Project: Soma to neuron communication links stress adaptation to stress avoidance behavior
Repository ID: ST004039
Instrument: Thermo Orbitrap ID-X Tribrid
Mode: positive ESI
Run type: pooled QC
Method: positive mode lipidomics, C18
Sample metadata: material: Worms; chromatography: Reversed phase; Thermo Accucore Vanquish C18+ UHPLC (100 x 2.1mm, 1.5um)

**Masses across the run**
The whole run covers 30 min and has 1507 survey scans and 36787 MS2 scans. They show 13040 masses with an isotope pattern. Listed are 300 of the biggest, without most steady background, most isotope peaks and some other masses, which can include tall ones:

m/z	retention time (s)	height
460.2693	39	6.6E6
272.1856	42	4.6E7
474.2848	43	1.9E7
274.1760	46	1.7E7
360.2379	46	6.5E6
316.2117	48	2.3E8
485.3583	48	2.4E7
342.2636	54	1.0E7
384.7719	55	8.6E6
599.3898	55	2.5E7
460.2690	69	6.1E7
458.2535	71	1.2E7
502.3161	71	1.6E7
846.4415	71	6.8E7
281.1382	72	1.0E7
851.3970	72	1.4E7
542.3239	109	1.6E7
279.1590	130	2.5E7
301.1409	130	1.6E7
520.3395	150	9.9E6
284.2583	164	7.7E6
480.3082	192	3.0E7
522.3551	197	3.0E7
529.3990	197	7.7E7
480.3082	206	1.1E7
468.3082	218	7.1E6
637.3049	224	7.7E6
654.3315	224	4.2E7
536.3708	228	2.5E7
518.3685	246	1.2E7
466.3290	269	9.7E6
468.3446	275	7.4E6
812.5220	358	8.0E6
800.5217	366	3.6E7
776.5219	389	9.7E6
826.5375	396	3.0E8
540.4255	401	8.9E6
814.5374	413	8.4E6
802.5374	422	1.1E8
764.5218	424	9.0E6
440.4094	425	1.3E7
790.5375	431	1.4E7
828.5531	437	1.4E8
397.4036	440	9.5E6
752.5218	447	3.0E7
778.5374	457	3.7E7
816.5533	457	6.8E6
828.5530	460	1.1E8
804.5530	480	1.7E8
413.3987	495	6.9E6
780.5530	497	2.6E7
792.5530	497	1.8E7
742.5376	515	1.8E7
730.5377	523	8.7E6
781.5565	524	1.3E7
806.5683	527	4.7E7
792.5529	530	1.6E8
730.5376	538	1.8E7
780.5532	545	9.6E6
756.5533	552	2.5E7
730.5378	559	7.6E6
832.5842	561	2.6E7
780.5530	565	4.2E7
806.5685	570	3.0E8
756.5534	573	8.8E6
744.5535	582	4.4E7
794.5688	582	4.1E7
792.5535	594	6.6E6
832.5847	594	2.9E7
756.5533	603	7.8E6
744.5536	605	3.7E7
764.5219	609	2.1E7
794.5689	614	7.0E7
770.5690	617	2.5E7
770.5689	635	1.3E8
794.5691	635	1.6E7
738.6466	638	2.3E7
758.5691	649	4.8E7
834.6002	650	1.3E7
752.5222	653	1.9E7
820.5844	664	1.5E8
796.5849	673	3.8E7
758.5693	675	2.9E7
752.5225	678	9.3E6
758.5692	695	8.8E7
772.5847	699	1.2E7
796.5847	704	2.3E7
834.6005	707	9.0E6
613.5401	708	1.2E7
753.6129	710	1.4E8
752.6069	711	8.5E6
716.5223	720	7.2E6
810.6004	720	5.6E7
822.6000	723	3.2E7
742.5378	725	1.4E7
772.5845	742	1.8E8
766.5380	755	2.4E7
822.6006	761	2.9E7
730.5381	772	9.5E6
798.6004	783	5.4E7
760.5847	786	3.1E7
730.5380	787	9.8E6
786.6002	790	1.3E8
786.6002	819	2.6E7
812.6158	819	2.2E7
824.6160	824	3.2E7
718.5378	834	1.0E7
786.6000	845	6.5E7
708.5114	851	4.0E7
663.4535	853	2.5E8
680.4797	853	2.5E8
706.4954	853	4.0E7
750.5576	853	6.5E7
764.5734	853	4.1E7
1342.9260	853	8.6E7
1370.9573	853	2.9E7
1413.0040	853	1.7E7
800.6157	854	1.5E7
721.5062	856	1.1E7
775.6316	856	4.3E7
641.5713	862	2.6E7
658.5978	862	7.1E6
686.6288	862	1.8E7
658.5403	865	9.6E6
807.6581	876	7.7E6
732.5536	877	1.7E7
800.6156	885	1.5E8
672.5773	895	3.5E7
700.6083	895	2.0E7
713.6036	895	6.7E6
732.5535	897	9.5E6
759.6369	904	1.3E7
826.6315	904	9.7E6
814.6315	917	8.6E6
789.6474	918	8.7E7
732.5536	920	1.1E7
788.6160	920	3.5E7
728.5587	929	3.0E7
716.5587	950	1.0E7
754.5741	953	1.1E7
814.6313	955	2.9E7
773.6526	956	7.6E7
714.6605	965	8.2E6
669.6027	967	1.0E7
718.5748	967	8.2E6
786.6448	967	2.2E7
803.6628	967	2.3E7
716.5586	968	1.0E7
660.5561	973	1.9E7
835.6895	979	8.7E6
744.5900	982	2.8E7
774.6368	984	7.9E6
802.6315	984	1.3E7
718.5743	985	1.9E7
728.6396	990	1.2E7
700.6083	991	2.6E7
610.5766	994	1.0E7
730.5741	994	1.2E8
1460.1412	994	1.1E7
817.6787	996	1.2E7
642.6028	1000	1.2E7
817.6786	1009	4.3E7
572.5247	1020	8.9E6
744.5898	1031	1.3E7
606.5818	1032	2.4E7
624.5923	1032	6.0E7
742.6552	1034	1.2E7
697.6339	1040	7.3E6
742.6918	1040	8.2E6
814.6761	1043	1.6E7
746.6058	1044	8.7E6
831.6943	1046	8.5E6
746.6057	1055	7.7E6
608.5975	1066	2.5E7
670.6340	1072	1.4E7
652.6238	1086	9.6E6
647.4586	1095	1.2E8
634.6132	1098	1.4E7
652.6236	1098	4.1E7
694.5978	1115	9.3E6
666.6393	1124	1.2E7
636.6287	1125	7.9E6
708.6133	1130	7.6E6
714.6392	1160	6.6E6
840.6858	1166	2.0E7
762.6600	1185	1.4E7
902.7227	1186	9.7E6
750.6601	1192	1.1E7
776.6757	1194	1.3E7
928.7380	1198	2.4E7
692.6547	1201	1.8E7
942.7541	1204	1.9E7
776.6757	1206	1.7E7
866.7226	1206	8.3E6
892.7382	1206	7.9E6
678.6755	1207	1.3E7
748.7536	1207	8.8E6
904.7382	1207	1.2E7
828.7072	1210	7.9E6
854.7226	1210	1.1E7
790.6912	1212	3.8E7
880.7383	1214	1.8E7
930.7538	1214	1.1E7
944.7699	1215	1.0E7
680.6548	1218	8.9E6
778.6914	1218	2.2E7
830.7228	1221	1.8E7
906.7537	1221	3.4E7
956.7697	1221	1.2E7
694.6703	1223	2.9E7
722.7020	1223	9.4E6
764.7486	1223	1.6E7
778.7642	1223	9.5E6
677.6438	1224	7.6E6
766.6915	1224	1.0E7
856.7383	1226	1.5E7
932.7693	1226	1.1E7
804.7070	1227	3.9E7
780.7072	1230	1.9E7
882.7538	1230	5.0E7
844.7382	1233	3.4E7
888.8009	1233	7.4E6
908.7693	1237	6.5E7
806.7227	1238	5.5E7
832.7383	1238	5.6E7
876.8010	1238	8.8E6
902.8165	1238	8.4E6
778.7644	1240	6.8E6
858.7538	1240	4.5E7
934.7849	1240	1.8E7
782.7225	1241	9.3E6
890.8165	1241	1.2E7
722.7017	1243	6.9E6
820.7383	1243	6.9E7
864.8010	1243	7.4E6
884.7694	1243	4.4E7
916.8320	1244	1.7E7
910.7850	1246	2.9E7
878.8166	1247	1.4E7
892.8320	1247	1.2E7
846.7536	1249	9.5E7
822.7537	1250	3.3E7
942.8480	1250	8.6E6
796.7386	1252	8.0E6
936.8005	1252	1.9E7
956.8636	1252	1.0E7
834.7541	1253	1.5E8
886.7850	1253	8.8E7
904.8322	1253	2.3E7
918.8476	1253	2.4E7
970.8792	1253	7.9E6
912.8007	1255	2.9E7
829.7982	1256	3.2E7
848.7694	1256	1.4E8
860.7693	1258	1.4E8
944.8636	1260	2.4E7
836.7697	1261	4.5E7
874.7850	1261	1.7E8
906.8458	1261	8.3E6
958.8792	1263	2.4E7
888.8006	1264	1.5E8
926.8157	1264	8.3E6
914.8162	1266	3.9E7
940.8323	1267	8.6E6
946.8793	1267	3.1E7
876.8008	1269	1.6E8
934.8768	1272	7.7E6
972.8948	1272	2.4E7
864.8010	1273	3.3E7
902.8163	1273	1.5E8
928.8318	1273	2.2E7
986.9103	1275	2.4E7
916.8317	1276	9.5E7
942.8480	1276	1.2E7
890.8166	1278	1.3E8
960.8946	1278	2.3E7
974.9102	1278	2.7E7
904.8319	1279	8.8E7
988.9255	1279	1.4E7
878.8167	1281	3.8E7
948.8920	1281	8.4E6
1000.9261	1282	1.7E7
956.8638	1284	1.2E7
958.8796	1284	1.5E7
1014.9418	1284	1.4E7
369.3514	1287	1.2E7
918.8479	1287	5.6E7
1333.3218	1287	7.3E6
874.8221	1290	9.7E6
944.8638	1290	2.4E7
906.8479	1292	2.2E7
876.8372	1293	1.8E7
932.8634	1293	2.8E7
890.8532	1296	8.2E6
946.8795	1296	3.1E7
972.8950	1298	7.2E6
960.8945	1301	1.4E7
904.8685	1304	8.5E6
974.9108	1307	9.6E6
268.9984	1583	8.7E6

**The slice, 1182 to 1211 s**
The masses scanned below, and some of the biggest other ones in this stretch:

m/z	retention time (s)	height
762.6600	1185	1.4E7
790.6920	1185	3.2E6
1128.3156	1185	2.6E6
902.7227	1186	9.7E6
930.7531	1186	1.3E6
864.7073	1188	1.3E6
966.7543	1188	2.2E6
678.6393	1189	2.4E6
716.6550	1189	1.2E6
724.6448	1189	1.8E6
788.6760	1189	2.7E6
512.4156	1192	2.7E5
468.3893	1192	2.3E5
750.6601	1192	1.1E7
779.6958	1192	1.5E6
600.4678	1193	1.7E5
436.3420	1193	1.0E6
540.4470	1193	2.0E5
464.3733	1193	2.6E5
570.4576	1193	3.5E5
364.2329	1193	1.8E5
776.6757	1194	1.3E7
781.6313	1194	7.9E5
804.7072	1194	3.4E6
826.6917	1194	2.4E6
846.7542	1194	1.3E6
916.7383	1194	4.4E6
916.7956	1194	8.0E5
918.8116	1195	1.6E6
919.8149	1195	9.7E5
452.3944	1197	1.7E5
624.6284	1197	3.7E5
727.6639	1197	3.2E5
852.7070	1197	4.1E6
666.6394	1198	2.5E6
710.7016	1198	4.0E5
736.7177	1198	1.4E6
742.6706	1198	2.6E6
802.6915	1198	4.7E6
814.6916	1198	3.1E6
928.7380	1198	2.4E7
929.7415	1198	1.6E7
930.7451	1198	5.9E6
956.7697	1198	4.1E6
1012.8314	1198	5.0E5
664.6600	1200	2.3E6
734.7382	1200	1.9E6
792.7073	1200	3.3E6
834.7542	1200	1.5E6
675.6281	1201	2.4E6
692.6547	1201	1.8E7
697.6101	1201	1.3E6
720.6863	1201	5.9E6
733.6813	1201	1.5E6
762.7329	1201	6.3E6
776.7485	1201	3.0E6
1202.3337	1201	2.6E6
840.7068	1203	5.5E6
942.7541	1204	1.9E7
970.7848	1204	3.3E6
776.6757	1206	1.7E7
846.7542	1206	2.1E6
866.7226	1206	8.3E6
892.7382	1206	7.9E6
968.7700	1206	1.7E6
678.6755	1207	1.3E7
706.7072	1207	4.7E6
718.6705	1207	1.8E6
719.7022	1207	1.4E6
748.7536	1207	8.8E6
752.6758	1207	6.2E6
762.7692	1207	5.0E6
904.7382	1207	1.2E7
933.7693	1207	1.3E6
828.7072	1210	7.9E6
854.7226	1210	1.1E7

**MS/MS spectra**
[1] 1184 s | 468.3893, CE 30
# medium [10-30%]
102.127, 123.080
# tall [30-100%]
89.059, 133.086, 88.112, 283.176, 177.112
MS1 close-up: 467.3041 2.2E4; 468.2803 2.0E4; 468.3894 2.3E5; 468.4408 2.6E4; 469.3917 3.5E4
Ion formula probably C24H54NO7+. Confidence 0.77. Likely class: Organooxygen compounds.
Fragment ions: 123.080 C8H11O+

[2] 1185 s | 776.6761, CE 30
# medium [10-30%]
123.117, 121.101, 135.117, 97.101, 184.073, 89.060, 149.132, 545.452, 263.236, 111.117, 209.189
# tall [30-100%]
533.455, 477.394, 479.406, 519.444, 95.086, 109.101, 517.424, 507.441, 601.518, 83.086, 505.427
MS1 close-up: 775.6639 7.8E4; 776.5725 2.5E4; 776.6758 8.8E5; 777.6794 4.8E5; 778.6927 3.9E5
Lipid: TG 45:3 (C48H86O6, [M+NH4]+). Sum composition; the individual chains are not resolved.
Fragment ions: 601.518 C39H69O4+; 533.455 C34H61O4+; 517.424 C33H57O4+; 507.441 C32H59O4+; 477.394 C30H53O4+; 263.236 C18H31O+; 209.189 C14H25O+; 149.132 C11H17+; 135.117 C10H15+; 123.117 C9H15+; 121.101 C9H13+; 111.117 C8H15+; 109.101 C8H13+; 97.101 C7H13+; 95.086 C7H11+; 83.086 C6H11+

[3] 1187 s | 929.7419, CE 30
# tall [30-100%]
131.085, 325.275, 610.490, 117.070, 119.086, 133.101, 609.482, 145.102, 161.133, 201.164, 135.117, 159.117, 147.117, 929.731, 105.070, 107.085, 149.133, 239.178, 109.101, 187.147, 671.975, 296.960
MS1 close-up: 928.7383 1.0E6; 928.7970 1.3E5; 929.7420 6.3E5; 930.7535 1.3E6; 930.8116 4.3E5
Ion formula probably C60H98NO6+.

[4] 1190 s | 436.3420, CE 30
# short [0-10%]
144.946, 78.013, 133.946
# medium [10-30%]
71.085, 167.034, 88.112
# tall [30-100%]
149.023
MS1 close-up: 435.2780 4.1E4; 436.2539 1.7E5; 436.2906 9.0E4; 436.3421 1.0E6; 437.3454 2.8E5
Likely formula C26H42O4 ([M+NH4]+, ion C26H46NO4+). Confidence 0.91. Likely class: Benzene and substituted derivatives.
Possible structures for C26H42O4 [M+NH4]+ (probability): Dinonyl phthalate, CCCCCCCCCOC(=O)c1ccccc1C(=O)OCCCCCCCCC: 11%; Octyl decyl phthalate, CCCCCCCCCCOC(=O)c1ccccc1C(=O)OCCCCCCCC: 5%; 1-O-heptyl 2-O-undecyl benzene-1,2-dicarboxylate, CCCCCCCCCCCOC(=O)c1ccccc1C(=O)OCCCCCCC: 4%; bis(2-ethylheptyl) benzene-1,2-dicarboxylate, CCCCCC(CC)COC(=O)c1ccccc1C(=O)OCC(CC)CCCCC: 3%; other: 77%
Fragment ions: 167.034 C8H7O4+; 149.023 C8H5O3+; 71.085 C5H11+

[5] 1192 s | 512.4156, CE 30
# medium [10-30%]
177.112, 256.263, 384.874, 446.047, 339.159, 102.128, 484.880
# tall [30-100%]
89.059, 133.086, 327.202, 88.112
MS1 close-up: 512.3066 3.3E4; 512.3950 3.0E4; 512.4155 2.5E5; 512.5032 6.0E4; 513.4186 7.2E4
Composition C26H58NO8+; not identified further. Confidence 0.99. Likely class: Organooxygen compounds.
Fragment ions: 256.263 C16H34NO+; 177.112 C8H17O4+; 133.086 C6H13O3+; 89.059 C4H9O2+

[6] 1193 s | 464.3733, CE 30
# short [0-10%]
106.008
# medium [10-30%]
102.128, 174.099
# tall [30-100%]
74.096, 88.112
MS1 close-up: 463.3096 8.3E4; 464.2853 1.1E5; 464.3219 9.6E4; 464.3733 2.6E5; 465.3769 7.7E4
Composition C28H50NO4+; not identified further. Confidence 0.98.
Fragment ions: 102.128 C6H16N+; 88.112 C5H14N+; 74.096 C4H12N+

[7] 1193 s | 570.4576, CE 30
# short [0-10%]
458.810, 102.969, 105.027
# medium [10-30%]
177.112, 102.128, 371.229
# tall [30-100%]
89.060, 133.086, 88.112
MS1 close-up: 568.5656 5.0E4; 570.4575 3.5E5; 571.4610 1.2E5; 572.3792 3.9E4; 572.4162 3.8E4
Composition C29H64NO9+; not identified further. Confidence 0.97. Likely class: Organooxygen compounds.
Fragment ions: 177.112 C8H17O4+; 133.086 C6H13O3+; 89.060 C4H9O2+

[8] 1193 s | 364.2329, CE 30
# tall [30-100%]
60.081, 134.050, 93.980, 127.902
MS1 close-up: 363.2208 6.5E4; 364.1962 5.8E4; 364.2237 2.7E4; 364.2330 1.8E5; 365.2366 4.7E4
Ion formula probably C17H34NO7+. This ion alone may not settle the call. Much of the strong signal is not assigned to this ion.

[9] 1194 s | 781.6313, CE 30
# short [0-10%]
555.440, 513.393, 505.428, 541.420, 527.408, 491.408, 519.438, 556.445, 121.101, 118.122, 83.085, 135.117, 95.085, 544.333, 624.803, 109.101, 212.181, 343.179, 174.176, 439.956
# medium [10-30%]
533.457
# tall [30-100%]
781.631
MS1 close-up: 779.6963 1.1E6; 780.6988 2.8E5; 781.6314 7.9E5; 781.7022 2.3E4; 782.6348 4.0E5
Elutes with scan 2, and the two masses fit one molecule, C48H86O6, as [M+NH4]+ there and [M+Na]+ here. So this ion is probably C48H86NaO6+.
Fragment ions: 781.631 C48H86NaO6+ (precursor); 555.440 C36H59O4+; 541.420 C33H58NaO4+; 533.457 C34H61O4+; 519.438 C31H60NaO4+; 513.393 C33H53O4+; 491.408 C31H55O4+; 135.117 C10H15+; 121.101 C9H13+; 109.101 C8H13+; 95.085 C7H11+; 83.085 C6H11+

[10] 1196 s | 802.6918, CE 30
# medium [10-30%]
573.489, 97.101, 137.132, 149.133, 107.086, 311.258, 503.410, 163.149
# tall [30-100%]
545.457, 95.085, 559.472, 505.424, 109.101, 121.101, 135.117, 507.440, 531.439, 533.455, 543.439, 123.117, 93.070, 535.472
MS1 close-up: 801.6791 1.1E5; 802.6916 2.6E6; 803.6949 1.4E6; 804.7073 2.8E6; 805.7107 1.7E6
Level 3: TG 47:4 | C50H88O6 | [M+NH4]+.
Fragment ions: 559.472 C36H63O4+; 545.457 C35H61O4+; 543.439 C35H59O4+; 535.472 C34H63O4+; 533.455 C34H61O4+; 531.439 C34H59O4+; 507.440 C32H59O4+; 505.424 C32H57O4+; 503.410 C32H55O4+; 311.258 C19H35O3+; 149.133 C11H17+; 137.132 C10H17+; 135.117 C10H15+; 123.117 C9H15+; 121.101 C9H13+; 109.101 C8H13+; 107.086 C8H11+; 97.101 C7H13+; 95.085 C7H11+; 93.070 C7H9+

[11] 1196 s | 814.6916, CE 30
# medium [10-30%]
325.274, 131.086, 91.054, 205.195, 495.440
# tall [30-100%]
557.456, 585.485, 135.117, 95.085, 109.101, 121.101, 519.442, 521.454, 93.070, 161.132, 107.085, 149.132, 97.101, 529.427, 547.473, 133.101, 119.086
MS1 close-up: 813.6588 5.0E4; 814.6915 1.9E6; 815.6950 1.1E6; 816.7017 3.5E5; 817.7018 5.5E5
Composition C51H92NO6+; not identified further. Confidence 0.99. Likely class: Glycerolipids.
Fragment ions: 585.485 C38H65O4+; 557.456 C36H61O4+; 547.473 C35H63O4+; 521.454 C33H61O4+; 495.440 C31H59O4+; 325.274 C20H37O3+; 205.195 C15H25+; 161.132 C12H17+; 149.132 C11H17+; 135.117 C10H15+; 133.101 C10H13+; 131.086 C10H11+; 121.101 C9H13+; 119.086 C9H11+; 109.101 C8H13+; 107.085 C8H11+; 97.101 C7H13+; 95.085 C7H11+; 93.070 C7H9+; 91.054 C7H7+

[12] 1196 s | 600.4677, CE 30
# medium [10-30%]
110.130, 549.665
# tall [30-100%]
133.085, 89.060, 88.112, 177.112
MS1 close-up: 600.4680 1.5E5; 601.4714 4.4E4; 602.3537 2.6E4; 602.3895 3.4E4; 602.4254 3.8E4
Composition C30H66NO10+; not identified further. Confidence 0.90. Likely class: Organooxygen compounds.
Fragment ions: 177.112 C8H17O4+; 133.085 C6H13O3+; 89.060 C4H9O2+

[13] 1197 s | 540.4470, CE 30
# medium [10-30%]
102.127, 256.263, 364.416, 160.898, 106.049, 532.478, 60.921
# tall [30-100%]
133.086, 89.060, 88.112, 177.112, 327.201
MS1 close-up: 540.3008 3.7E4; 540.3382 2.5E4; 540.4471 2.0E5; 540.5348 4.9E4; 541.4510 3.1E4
Ion formula probably C28H62NO8+. Confidence 0.69. Likely class: Organooxygen compounds.
Fragment ions: 327.201 C14H31O8+; 256.263 C16H34NO+

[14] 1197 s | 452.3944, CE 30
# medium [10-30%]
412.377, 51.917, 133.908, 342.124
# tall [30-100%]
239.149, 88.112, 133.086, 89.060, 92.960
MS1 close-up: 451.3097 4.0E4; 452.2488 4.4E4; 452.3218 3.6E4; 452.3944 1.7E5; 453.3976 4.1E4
Ion formula probably C24H54NO6+. Confidence 0.80. Likely class: Organooxygen compounds.
Fragment ions: 239.149 C10H23O6+

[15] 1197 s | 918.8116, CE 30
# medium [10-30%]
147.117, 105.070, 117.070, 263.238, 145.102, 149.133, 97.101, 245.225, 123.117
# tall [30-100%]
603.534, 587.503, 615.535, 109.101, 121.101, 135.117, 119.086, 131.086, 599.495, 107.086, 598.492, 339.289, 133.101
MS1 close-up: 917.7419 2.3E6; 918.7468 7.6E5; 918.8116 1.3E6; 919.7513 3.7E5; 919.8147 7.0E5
Likely formula C57H104O7 ([M+NH4]+, ion C57H108NO7+). Confidence 0.91. Likely class: Glycerolipids.
Fragment ions: 615.535 C40H71O4+; 603.534 C39H71O4+; 587.503 C38H67O4+; 339.289 C21H39O3+; 245.225 C18H29+; 149.133 C11H17+; 147.117 C11H15+; 145.102 C11H13+; 135.117 C10H15+; 133.101 C10H13+; 131.086 C10H11+; 123.117 C9H15+; 121.101 C9H13+; 119.086 C9H11+; 117.070 C9H9+; 109.101 C8H13+; 107.086 C8H11+; 105.070 C8H9+; 97.101 C7H13+

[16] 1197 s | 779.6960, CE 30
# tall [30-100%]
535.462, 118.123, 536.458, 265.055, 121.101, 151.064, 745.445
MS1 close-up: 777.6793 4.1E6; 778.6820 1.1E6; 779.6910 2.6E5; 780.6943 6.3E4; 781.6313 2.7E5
Ion formula probably C48H92NO6+. The selected precursor is its M+1 isotope peak.

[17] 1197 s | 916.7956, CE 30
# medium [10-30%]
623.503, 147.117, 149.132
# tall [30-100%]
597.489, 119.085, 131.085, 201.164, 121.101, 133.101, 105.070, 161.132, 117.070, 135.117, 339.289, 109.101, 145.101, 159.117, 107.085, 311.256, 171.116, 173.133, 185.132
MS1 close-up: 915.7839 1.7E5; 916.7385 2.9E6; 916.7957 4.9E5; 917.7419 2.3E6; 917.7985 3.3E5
Ion formula probably C57H106NO7+. Confidence 0.55. The spectrum may be mixed.
Fragment ions: 339.289 C21H39O3+; 201.164 C15H21+; 185.132 C14H17+; 173.133 C13H17+; 171.116 C13H15+; 161.132 C12H17+; 159.117 C12H15+; 149.132 C11H17+; 147.117 C11H15+; 145.101 C11H13+; 135.117 C10H15+; 133.101 C10H13+; 131.085 C10H11+; 121.101 C9H13+; 119.085 C9H11+; 117.070 C9H9+; 109.101 C8H13+; 107.085 C8H11+; 105.070 C8H9+

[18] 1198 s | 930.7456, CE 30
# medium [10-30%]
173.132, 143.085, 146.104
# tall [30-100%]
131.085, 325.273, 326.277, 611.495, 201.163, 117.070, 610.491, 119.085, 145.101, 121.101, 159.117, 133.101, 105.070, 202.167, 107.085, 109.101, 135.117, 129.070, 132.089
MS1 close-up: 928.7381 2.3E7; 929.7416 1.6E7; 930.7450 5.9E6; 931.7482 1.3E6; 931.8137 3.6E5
Ion formula probably C60H98NO6+.

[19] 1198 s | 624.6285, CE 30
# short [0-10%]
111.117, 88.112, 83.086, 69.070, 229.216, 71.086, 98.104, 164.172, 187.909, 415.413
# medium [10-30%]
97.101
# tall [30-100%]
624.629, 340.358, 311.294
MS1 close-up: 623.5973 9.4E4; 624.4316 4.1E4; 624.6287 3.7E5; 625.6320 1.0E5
Composition C40H82NO3+; not identified further. Confidence 0.98. Likely class: Fatty Acyls.
Fragment ions: 624.629 C40H82NO3+ (precursor); 415.413 C26H55O3+; 311.294 C20H39O2+; 229.216 C14H29O2+; 111.117 C8H15+; 97.101 C7H13+; 88.112 C5H14N+; 83.086 C6H11+; 71.086 C5H11+; 69.070 C5H9+

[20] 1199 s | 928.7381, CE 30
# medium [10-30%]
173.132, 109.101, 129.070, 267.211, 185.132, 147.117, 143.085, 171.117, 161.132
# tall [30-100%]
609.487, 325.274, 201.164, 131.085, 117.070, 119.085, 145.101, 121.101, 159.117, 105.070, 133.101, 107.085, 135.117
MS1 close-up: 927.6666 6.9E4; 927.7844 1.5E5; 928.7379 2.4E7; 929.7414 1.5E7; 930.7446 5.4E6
[M+NH4]+ of TG 57:11, C60H94O6 (rule-based lipid annotation).
Fragment ions: 609.487 C40H65O4+; 325.274 C20H37O3+; 267.211 C20H27+; 201.164 C15H21+; 185.132 C14H17+; 173.132 C13H17+; 171.117 C13H15+; 161.132 C12H17+; 159.117 C12H15+; 147.117 C11H15+; 145.101 C11H13+; 143.085 C11H11+; 135.117 C10H15+; 133.101 C10H13+; 131.085 C10H11+; 129.070 C10H9+; 121.101 C9H13+; 119.085 C9H11+; 117.070 C9H9+; 109.101 C8H13+; 107.085 C8H11+; 105.070 C8H9+

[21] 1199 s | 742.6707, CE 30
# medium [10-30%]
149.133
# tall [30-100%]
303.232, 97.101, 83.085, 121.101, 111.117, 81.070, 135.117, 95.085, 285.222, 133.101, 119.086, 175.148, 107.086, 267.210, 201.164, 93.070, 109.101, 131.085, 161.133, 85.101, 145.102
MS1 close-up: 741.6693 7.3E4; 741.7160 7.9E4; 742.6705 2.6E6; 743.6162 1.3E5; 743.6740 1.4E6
Likely formula C48H84O4 ([M+NH4]+, ion C48H88NO4+). Confidence 0.87.
Fragment ions: 303.232 C20H31O2+; 285.222 C20H29O+; 267.210 C20H27+; 201.164 C15H21+; 175.148 C13H19+; 161.133 C12H17+; 149.133 C11H17+; 145.102 C11H13+; 135.117 C10H15+; 133.101 C10H13+; 131.085 C10H11+; 121.101 C9H13+; 119.086 C9H11+; 111.117 C8H15+; 109.101 C8H13+; 107.086 C8H11+; 97.101 C7H13+; 95.085 C7H11+; 93.070 C7H9+; 85.101 C6H13+; 83.085 C6H11+; 81.070 C6H9+

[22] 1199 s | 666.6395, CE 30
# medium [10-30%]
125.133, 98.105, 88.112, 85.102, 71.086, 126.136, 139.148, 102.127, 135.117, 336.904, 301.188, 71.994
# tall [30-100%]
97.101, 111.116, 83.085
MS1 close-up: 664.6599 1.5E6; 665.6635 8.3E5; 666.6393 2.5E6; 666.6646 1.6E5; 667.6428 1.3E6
Likely formula C42H80O4 ([M+NH4]+, ion C42H84NO4+). Confidence 0.94.
Fragment ions: 139.148 C10H19+; 135.117 C10H15+; 125.133 C9H17+; 111.116 C8H15+; 97.101 C7H13+; 85.102 C6H13+; 83.085 C6H11+; 71.086 C5H11+

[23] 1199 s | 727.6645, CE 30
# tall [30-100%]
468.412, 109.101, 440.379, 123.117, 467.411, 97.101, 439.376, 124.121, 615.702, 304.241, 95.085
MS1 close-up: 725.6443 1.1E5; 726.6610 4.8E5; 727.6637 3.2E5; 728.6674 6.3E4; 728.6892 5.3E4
Ion formula probably C44H88NO6+. The selected precursor is its M+1 isotope peak.

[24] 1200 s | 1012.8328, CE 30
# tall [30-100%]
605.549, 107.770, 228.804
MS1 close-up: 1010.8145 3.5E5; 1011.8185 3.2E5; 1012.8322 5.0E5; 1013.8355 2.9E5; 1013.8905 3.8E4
Composition C59H115NO9P+; not identified further. This scan alone may not settle the call. Much of the strong signal is not assigned to this ion.

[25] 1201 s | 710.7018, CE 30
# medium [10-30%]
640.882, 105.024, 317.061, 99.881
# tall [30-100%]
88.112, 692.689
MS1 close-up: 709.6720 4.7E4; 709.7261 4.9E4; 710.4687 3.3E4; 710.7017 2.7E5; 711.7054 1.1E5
Ion formula probably C45H92NO4+. Confidence 0.80.
Fragment ions: 692.689 C45H90NO3+; 88.112 C5H14N+

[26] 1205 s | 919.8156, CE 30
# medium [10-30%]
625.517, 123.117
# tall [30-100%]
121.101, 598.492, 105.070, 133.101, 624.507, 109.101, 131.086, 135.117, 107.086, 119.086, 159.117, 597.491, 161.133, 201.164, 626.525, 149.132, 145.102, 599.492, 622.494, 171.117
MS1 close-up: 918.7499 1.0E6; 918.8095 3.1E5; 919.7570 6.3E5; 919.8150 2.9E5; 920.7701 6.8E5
Composition C57H108NO7+; not identified further. Confidence 0.90. Likely class: Glycerolipids. The selected precursor is its M+1 isotope peak. The spectrum may be mixed.

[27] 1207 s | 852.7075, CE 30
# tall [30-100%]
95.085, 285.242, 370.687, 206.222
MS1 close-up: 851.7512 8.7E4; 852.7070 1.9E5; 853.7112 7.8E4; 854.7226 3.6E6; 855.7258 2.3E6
Ion formula probably C54H94NO6+.
Fragment ions: 285.242 C17H33O3+; 95.085 C7H11+

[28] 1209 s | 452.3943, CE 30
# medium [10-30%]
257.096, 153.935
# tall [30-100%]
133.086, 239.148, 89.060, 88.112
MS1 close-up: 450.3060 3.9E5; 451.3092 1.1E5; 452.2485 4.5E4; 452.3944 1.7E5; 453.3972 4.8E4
Ion formula probably C24H54NO6+. Confidence 0.80. Likely class: Organooxygen compounds.
Fragment ions: 239.148 C10H23O6+

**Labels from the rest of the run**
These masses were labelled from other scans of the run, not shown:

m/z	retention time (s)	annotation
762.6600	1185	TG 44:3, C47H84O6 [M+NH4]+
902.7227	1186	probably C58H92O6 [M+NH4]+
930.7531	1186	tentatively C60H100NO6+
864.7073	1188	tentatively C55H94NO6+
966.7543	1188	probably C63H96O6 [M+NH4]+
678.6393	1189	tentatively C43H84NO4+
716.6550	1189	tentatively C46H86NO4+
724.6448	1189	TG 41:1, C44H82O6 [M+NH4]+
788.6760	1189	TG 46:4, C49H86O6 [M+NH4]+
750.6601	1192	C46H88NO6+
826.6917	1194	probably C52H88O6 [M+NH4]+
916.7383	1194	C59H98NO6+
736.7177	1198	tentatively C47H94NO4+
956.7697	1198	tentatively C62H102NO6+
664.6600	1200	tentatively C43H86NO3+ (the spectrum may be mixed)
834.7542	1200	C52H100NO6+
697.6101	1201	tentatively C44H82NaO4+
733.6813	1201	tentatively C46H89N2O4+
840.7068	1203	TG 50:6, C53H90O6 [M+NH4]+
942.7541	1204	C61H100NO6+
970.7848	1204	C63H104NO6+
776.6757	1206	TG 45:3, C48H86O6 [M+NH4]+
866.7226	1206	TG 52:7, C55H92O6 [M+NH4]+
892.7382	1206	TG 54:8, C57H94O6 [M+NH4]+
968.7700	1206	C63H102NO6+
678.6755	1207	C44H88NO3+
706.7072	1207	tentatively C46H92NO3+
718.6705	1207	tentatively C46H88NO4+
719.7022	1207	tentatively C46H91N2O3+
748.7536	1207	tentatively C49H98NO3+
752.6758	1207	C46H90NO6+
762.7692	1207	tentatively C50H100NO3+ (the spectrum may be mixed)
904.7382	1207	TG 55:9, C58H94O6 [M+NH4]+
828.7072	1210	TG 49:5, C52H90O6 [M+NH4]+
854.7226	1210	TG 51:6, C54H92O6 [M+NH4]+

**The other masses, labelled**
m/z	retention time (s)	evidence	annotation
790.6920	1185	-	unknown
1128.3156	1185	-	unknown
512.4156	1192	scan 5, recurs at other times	C26H58NO8+ (perhaps background, or a peak's tail)
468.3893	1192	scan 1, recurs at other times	tentatively C24H54NO7+ (perhaps background, or a peak's tail)
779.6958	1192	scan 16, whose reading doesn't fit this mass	unknown
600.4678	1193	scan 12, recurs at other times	C30H66NO10+ (perhaps background, or a peak's tail)
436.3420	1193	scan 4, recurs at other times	probably C26H42O4 [M+NH4]+ (perhaps background, or a peak's tail)
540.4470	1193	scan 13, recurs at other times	tentatively C28H62NO8+ (perhaps background, or a peak's tail)
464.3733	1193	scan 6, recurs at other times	C28H50NO4+ (perhaps background, or a peak's tail)
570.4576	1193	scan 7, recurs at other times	C29H64NO9+ (perhaps background, or a peak's tail)
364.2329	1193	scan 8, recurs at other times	tentatively C17H34NO7+ (the spectrum may be mixed) (perhaps background, or a peak's tail)
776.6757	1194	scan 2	TG 45:3, C48H86O6 [M+NH4]+
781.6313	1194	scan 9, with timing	probably [M+Na]+ of the molecule that gives 776.6757 (TG 45:3)
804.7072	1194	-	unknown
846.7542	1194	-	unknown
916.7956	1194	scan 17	tentatively C57H106NO7+ (the spectrum may be mixed)
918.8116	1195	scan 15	probably C57H104O7 [M+NH4]+
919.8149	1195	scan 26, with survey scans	probably an isotope peak of 918.8116
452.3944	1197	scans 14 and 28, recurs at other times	tentatively C24H54NO6+ (perhaps background, or a peak's tail)
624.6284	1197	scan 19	C40H82NO3+
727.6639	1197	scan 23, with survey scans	probably an isotope peak of 726.6609
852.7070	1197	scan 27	tentatively C54H94NO6+
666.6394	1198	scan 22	probably C42H80O4 [M+NH4]+
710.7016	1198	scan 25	tentatively C45H92NO4+
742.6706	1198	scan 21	probably C48H84O4 [M+NH4]+
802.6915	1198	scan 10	TG 47:4, C50H88O6 [M+NH4]+
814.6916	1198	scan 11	C51H92NO6+
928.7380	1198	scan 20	TG 57:11, C60H94O6 [M+NH4]+
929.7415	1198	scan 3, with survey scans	probably an isotope peak of 928.7380
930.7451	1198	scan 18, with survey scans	probably an isotope peak of 928.7380
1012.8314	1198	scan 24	probably C59H115NO9P+ (the spectrum may be mixed)
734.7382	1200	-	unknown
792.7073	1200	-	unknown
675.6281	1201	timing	probably [M+H]+ of the molecule that gives 697.6101 (tentatively C44H82O4)
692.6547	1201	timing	probably [M+NH4]+ of the molecule that gives 697.6101 (tentatively C44H82O4)
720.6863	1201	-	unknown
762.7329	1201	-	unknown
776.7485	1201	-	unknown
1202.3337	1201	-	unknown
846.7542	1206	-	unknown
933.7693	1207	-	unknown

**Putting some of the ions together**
- At 1194 s, 2 masses probably come from one molecule, TG 45:3 (C48H86O6): 776.6757 [M+NH4]+ and 781.6313 [M+Na]+.
- At 1201 s, 3 masses probably come from one molecule, C44H82O4: 697.6101 [M+Na]+, 675.6281 [M+H]+ and 692.6547 [M+NH4]+.